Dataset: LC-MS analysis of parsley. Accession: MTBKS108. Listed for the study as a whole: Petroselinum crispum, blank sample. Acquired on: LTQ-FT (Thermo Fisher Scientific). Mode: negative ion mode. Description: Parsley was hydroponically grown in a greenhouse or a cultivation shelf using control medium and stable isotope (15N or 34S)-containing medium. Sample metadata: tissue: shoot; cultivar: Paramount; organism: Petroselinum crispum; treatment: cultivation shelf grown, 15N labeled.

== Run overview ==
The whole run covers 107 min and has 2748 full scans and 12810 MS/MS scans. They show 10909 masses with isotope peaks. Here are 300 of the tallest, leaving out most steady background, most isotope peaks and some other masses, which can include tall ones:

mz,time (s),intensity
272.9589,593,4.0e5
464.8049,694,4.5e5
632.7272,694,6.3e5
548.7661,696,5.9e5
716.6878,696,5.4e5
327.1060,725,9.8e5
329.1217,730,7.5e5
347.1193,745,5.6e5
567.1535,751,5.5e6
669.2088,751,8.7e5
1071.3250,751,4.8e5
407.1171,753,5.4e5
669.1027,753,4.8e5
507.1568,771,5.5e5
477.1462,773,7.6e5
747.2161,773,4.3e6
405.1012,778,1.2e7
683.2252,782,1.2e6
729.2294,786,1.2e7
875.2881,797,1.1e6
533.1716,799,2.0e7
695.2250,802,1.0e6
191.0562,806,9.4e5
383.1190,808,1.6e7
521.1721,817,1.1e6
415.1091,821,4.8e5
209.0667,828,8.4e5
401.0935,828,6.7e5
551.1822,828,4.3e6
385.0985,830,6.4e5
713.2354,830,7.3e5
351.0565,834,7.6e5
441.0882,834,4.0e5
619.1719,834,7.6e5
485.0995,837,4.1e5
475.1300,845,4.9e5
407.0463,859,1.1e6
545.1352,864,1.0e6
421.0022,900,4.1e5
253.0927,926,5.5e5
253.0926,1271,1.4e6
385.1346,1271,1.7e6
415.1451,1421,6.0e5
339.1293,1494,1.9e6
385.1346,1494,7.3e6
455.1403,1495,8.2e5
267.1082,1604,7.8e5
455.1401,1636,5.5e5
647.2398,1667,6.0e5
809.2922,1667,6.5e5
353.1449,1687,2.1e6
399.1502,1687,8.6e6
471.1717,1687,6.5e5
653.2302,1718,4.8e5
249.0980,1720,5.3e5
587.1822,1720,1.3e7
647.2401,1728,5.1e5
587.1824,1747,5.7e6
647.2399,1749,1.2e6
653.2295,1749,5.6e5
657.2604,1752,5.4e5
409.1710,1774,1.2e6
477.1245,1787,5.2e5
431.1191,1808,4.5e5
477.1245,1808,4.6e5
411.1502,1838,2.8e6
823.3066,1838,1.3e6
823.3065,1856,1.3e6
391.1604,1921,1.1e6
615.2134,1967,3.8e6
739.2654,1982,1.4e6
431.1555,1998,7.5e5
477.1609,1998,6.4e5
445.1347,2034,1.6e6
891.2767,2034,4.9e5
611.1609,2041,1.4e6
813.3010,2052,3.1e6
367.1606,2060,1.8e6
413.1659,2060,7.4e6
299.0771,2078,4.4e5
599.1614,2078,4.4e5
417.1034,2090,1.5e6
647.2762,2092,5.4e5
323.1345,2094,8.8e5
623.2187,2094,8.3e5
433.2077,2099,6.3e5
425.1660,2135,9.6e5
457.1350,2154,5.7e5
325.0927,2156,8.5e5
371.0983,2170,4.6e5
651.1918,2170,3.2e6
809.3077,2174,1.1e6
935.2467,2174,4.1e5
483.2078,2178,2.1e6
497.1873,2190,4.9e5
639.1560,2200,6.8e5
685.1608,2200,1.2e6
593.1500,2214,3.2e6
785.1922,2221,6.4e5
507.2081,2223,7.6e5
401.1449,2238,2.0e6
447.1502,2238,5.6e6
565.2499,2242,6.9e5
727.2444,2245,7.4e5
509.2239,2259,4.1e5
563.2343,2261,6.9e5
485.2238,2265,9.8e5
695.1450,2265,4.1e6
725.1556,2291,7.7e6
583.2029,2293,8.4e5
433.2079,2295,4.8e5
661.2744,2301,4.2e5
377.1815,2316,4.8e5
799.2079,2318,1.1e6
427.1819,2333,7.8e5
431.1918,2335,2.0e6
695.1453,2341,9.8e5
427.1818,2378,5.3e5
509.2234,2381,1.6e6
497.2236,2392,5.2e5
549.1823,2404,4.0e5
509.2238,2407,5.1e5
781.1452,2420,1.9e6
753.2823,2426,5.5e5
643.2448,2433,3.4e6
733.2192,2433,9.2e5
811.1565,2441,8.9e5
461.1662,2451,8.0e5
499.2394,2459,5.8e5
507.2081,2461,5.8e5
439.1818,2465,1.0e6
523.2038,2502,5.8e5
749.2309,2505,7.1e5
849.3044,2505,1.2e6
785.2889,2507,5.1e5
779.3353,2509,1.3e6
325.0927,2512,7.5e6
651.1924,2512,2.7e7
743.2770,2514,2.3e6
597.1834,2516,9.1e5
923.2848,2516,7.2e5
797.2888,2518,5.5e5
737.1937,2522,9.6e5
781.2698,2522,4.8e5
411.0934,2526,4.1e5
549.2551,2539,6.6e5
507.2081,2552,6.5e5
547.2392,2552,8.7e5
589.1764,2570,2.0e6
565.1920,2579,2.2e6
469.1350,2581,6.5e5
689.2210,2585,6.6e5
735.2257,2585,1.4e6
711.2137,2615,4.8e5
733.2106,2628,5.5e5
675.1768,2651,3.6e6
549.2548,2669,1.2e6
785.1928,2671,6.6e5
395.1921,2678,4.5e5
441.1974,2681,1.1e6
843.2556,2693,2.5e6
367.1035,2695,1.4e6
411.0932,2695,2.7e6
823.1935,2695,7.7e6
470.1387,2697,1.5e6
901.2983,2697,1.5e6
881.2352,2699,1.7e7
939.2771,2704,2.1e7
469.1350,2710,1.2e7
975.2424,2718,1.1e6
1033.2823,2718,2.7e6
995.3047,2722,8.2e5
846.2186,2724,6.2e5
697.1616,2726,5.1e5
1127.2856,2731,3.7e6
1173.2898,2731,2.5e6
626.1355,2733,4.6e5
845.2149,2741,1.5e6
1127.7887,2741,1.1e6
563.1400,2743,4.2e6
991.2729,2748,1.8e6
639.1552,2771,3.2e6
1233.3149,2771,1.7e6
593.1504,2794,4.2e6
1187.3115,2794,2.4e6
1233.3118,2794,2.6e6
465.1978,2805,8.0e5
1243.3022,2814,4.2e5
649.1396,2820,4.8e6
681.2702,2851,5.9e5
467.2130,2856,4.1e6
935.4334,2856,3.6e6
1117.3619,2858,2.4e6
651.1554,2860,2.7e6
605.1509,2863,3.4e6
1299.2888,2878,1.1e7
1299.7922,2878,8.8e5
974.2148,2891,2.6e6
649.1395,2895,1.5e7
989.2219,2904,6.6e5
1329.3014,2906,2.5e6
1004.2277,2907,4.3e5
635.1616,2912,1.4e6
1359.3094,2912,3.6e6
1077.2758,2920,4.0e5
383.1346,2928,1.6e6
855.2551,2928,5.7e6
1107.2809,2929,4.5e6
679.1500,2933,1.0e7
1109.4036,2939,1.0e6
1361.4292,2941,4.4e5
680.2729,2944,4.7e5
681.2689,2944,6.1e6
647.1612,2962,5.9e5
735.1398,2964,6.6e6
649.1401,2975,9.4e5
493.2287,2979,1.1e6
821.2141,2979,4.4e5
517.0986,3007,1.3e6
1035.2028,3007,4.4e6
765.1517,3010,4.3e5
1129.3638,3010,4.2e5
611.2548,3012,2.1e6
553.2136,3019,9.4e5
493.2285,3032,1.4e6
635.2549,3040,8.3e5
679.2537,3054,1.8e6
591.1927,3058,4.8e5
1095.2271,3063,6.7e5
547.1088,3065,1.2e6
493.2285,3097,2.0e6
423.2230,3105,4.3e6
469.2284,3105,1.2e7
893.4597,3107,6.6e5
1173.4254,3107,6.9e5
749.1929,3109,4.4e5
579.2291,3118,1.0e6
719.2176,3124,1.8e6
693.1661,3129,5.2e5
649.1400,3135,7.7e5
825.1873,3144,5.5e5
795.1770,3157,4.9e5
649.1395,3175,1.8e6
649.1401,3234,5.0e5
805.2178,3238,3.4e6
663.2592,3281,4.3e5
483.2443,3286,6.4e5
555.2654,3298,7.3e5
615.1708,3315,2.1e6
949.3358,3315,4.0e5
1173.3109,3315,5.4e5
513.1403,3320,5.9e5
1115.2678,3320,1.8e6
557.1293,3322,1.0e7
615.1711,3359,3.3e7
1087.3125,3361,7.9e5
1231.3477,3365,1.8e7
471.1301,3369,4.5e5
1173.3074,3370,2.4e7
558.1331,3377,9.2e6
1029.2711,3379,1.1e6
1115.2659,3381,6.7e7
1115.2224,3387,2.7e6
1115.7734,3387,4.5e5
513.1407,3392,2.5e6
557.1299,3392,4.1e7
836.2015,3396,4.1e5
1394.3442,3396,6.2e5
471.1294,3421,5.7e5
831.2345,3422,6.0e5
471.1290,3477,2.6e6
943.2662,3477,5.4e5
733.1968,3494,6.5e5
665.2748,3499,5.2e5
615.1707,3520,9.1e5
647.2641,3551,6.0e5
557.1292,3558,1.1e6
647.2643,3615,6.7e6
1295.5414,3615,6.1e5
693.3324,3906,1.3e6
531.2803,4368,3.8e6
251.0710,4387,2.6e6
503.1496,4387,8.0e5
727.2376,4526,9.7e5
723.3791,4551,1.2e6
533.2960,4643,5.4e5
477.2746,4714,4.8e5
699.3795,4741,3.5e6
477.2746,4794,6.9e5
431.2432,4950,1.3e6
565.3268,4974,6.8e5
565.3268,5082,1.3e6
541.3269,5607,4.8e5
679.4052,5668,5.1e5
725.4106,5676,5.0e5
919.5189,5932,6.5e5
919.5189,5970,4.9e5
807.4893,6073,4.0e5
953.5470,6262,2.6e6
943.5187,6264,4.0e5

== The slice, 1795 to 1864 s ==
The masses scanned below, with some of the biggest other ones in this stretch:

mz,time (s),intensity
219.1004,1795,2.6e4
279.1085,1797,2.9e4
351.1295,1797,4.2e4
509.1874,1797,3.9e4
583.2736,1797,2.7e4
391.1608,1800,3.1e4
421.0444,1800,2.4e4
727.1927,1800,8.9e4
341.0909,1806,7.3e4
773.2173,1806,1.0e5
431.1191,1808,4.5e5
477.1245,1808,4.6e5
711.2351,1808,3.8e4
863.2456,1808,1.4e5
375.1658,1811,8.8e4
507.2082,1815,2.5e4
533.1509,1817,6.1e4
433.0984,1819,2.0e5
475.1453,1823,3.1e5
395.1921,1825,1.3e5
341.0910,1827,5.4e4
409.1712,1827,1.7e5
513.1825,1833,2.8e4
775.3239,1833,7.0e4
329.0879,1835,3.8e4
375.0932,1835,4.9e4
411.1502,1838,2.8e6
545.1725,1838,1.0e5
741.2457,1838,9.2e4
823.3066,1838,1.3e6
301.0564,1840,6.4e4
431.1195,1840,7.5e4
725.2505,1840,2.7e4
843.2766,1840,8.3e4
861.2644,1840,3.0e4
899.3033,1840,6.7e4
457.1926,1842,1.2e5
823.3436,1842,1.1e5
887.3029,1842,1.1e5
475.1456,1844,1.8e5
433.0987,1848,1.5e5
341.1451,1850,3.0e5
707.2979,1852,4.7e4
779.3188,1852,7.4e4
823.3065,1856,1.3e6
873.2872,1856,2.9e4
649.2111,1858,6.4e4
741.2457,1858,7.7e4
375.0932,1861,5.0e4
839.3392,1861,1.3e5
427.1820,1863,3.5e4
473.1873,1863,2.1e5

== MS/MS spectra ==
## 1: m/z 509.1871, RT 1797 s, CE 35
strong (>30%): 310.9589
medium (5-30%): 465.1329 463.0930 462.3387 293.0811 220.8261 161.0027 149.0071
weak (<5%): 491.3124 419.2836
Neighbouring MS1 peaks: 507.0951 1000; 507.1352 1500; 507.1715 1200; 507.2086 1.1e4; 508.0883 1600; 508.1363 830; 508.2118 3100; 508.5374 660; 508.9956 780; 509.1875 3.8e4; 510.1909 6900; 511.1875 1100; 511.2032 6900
Ion formula probably C21H33O14-. Another ion of the same compound would help confirm this. Much of the strong signal is not assigned to this ion.

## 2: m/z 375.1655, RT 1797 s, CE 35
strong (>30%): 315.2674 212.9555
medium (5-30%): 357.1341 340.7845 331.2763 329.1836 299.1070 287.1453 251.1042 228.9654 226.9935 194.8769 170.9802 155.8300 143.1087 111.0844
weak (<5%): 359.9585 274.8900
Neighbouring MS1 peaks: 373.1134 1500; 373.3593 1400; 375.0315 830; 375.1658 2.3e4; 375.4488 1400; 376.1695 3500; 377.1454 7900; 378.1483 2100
Ion formula probably C17H27O9-. Much of the strong signal is not assigned to this ion.

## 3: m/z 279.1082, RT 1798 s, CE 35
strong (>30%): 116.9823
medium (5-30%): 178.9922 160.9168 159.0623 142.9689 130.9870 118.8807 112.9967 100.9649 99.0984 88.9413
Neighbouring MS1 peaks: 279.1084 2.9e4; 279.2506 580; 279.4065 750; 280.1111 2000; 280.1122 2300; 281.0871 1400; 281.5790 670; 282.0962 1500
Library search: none. Ranked ion formulas (unconfirmed): C11H19O8- 0.43.

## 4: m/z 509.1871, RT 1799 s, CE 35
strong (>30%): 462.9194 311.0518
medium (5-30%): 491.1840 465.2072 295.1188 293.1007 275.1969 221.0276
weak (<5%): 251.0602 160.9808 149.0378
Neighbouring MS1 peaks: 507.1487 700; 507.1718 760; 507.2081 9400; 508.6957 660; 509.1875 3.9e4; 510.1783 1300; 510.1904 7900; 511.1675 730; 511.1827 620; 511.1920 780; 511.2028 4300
Ion formula probably C21H33O14-. Another ion of the same compound would help confirm this. Much of the strong signal is not assigned to this ion.

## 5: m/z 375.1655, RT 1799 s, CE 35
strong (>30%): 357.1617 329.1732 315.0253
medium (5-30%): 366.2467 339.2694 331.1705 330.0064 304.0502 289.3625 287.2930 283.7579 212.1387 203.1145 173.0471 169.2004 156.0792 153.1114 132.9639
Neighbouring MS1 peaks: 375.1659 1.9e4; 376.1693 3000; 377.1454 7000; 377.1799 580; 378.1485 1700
Ion formula probably C17H27O9-. Much of the strong signal is not assigned to this ion.

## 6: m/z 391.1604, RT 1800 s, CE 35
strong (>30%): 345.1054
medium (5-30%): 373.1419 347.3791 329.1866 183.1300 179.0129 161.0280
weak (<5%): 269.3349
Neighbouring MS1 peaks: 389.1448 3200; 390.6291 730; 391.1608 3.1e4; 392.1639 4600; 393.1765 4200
Ion formula probably C17H27O10-. Another ion of the same compound would help confirm this. Much of the strong signal is not assigned to this ion.

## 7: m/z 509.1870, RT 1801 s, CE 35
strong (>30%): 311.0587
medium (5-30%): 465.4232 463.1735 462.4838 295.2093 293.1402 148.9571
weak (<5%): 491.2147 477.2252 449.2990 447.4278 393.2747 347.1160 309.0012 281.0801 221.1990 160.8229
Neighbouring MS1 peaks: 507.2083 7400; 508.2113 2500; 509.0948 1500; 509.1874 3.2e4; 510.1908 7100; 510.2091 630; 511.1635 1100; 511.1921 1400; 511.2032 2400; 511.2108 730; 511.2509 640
Ion formula probably C21H33O14-. Another ion of the same compound would help confirm this. Much of the strong signal is not assigned to this ion.

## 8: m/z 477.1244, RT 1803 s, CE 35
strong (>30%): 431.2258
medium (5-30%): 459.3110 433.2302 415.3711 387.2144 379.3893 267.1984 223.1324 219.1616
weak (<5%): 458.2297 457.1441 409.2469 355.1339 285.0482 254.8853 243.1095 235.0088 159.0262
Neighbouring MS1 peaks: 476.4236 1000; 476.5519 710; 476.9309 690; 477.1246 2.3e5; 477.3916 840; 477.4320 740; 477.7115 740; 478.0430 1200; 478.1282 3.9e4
Ion formula probably C19H25O14-. Much of the strong signal is not assigned to this ion.

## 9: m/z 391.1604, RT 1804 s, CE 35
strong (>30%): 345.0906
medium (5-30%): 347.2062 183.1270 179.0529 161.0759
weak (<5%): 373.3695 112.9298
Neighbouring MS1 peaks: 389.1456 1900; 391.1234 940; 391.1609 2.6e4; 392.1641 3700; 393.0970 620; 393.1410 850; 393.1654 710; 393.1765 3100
Ion formula probably C17H27O10-. Another ion of the same compound would help confirm this. Much of the strong signal is not assigned to this ion.

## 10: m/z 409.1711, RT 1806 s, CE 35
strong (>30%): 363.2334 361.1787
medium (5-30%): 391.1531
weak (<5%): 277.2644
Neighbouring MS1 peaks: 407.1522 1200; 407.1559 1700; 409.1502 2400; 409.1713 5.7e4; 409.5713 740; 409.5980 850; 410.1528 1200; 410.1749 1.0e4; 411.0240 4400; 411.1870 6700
Ion formula probably C17H29O11-. A better scan would help confirm this. Much of the strong signal is not assigned to this ion.

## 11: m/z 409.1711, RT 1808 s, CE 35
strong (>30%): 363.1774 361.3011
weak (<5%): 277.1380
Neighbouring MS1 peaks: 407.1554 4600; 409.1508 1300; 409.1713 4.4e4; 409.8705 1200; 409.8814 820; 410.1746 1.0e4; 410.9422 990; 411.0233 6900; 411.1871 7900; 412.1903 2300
Ion formula probably C17H29O11-. A better scan would help confirm this. Much of the strong signal is not assigned to this ion.

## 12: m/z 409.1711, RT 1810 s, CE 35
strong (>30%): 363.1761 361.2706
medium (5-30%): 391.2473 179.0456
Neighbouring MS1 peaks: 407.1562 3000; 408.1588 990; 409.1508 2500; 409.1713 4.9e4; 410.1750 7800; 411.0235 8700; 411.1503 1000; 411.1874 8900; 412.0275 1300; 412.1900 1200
Ion formula probably C17H29O11-. A better scan would help confirm this. Much of the strong signal is not assigned to this ion.

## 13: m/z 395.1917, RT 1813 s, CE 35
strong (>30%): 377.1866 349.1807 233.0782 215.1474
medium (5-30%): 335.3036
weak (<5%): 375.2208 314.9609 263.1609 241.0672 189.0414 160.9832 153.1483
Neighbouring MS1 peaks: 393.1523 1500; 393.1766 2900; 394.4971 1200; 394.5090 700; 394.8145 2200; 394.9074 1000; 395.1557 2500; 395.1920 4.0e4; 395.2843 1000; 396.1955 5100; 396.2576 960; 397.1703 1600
Ion formula probably C17H31O10-.

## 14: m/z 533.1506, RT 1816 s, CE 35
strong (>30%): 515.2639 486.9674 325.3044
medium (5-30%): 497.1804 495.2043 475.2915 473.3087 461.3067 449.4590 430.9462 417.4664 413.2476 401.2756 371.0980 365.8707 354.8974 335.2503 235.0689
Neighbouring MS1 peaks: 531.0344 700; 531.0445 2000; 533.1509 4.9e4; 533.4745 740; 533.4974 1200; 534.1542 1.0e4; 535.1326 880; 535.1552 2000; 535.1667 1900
Ion formula probably C22H29O15-. Much of the strong signal is not assigned to this ion.

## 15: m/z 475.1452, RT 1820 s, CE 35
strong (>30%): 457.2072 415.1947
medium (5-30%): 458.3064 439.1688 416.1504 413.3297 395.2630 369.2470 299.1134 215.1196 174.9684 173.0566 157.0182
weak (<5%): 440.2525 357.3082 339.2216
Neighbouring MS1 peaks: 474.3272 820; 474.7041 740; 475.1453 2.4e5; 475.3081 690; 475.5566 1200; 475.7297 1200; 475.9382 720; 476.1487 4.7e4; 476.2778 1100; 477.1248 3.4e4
Ion formula probably C20H27O13-. Much of the strong signal is not assigned to this ion.

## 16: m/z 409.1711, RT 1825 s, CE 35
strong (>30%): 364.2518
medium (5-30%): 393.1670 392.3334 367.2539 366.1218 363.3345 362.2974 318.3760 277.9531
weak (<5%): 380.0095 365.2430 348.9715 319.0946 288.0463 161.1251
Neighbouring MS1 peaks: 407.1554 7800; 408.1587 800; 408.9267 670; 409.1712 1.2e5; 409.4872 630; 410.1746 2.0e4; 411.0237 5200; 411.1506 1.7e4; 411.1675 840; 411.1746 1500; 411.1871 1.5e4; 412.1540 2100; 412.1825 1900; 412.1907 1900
Ion formula probably C17H29O11-. A better scan would help confirm this. Much of the strong signal is not assigned to this ion.

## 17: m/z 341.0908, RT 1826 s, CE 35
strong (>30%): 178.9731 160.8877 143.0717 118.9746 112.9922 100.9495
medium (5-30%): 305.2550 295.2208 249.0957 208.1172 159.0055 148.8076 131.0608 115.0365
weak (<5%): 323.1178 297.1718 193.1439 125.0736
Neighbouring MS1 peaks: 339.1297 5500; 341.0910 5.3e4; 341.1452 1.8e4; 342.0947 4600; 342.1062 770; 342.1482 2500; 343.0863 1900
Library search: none. No confident formula.

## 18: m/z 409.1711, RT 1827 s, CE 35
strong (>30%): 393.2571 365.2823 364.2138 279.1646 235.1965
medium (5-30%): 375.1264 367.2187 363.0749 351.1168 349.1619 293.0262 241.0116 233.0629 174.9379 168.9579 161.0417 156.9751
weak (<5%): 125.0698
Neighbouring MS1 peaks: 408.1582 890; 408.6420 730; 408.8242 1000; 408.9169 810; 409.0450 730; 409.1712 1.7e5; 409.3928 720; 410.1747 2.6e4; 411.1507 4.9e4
Ion formula probably C17H29O11-. A better scan would help confirm this. Much of the strong signal is not assigned to this ion.

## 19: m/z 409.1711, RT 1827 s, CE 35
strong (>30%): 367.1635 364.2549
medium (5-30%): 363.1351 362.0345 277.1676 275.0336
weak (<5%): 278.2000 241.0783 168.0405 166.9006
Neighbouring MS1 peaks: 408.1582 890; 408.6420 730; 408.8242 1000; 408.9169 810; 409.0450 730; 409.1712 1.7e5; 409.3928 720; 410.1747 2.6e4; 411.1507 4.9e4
Ion formula probably C17H29O11-. A better scan would help confirm this. Much of the strong signal is not assigned to this ion.

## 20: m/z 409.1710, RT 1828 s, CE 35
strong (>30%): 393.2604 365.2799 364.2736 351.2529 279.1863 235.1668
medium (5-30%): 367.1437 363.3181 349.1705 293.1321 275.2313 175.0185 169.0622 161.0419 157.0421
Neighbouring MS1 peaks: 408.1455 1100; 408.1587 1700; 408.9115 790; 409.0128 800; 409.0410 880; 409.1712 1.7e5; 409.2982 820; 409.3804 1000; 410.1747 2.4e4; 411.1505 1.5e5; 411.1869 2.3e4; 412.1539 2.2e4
Ion formula probably C17H29O11-. A better scan would help confirm this. Much of the strong signal is not assigned to this ion.

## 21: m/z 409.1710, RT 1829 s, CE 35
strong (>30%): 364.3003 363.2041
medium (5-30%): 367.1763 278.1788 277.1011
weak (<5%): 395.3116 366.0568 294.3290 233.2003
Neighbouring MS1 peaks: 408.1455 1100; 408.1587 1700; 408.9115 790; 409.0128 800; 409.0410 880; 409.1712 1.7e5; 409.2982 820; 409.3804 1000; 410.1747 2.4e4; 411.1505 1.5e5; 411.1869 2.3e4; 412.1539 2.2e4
Ion formula probably C17H29O11-. A better scan would help confirm this. Much of the strong signal is not assigned to this ion.

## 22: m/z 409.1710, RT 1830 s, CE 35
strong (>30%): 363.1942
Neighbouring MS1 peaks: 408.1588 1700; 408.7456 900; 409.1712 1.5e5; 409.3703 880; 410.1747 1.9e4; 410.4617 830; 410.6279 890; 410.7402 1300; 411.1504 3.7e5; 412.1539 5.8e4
Ion formula probably C17H29O11-. A better scan would help confirm this. Much of the strong signal is not assigned to this ion.

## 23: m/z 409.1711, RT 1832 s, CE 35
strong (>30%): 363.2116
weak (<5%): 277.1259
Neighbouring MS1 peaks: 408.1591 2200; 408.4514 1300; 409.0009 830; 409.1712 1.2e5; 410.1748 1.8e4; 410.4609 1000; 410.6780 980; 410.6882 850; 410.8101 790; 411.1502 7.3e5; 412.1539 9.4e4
Ion formula probably C17H29O11-. A better scan would help confirm this. Much of the strong signal is not assigned to this ion.

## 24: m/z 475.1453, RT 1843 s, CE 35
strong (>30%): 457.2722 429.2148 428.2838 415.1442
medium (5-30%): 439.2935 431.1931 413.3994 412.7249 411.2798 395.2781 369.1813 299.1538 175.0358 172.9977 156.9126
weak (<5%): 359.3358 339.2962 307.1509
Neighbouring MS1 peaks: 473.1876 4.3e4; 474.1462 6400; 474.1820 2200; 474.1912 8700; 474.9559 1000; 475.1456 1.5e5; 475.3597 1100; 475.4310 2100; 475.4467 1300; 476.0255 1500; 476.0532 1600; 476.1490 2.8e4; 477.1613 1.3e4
Ion formula probably C20H27O13-. Much of the strong signal is not assigned to this ion.

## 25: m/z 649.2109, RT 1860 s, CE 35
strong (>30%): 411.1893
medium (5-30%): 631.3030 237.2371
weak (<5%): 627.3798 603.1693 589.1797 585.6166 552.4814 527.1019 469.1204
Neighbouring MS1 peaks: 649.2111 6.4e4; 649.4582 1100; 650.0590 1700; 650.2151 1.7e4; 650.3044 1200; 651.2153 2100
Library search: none. No confident formula.

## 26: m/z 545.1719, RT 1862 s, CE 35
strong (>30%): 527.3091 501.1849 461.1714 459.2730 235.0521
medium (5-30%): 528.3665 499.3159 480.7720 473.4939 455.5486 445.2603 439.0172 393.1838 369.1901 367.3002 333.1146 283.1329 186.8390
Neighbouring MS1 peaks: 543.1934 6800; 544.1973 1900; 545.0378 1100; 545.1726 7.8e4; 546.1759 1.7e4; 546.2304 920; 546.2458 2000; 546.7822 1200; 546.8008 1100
Ion formula probably C20H33O17-. Much of the strong signal is not assigned to this ion.

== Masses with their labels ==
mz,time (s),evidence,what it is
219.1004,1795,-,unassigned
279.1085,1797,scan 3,unassigned
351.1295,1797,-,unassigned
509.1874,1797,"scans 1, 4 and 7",tentatively C21H33O14- (the spectrum may be mixed)
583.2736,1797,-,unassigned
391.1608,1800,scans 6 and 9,tentatively C17H27O10- (the spectrum may be mixed)
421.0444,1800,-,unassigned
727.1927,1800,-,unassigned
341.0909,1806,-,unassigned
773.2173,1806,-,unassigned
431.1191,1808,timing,probably [M-H]- of the molecule that gives 477.1245 (tentatively C18H24O12)
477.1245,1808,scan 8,"tentatively C19H25O14- (the spectrum may be mixed), which with 431.1191 and 863.2456 fits [M+HCOO]- of C18H24O12"
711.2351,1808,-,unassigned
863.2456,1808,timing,probably [2M-H]- of the molecule that gives 477.1245 (tentatively C18H24O12)
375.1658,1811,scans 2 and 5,tentatively C17H27O9- (the spectrum may be mixed)
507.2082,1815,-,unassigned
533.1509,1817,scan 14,tentatively C22H29O15- (the spectrum may be mixed)
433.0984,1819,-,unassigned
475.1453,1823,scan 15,tentatively C20H27O13- (the spectrum may be mixed)
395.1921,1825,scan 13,tentatively C17H31O10-
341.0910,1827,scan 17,unassigned
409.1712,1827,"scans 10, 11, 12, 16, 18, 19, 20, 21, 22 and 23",tentatively C17H29O11- (the spectrum may be mixed)
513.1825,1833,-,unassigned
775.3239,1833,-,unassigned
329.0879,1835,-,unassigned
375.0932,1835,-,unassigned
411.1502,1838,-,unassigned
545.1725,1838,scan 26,tentatively C20H33O17- (the spectrum may be mixed)
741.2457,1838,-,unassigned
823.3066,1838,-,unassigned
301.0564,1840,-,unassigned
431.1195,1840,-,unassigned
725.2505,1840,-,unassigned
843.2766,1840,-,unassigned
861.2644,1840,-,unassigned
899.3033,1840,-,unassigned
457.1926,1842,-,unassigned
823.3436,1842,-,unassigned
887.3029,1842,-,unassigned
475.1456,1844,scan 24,tentatively C20H27O13- (the spectrum may be mixed)
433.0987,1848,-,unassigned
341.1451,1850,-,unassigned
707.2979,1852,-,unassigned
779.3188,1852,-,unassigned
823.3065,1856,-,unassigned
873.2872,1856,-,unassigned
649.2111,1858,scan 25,unassigned
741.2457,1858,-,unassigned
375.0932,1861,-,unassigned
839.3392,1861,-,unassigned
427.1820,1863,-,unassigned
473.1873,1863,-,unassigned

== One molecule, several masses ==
- At 1808 s, 3 masses probably come from one molecule, C18H24O12: 477.1245 [M+HCOO]-, 431.1191 [M-H]- and 863.2456 [2M-H]-.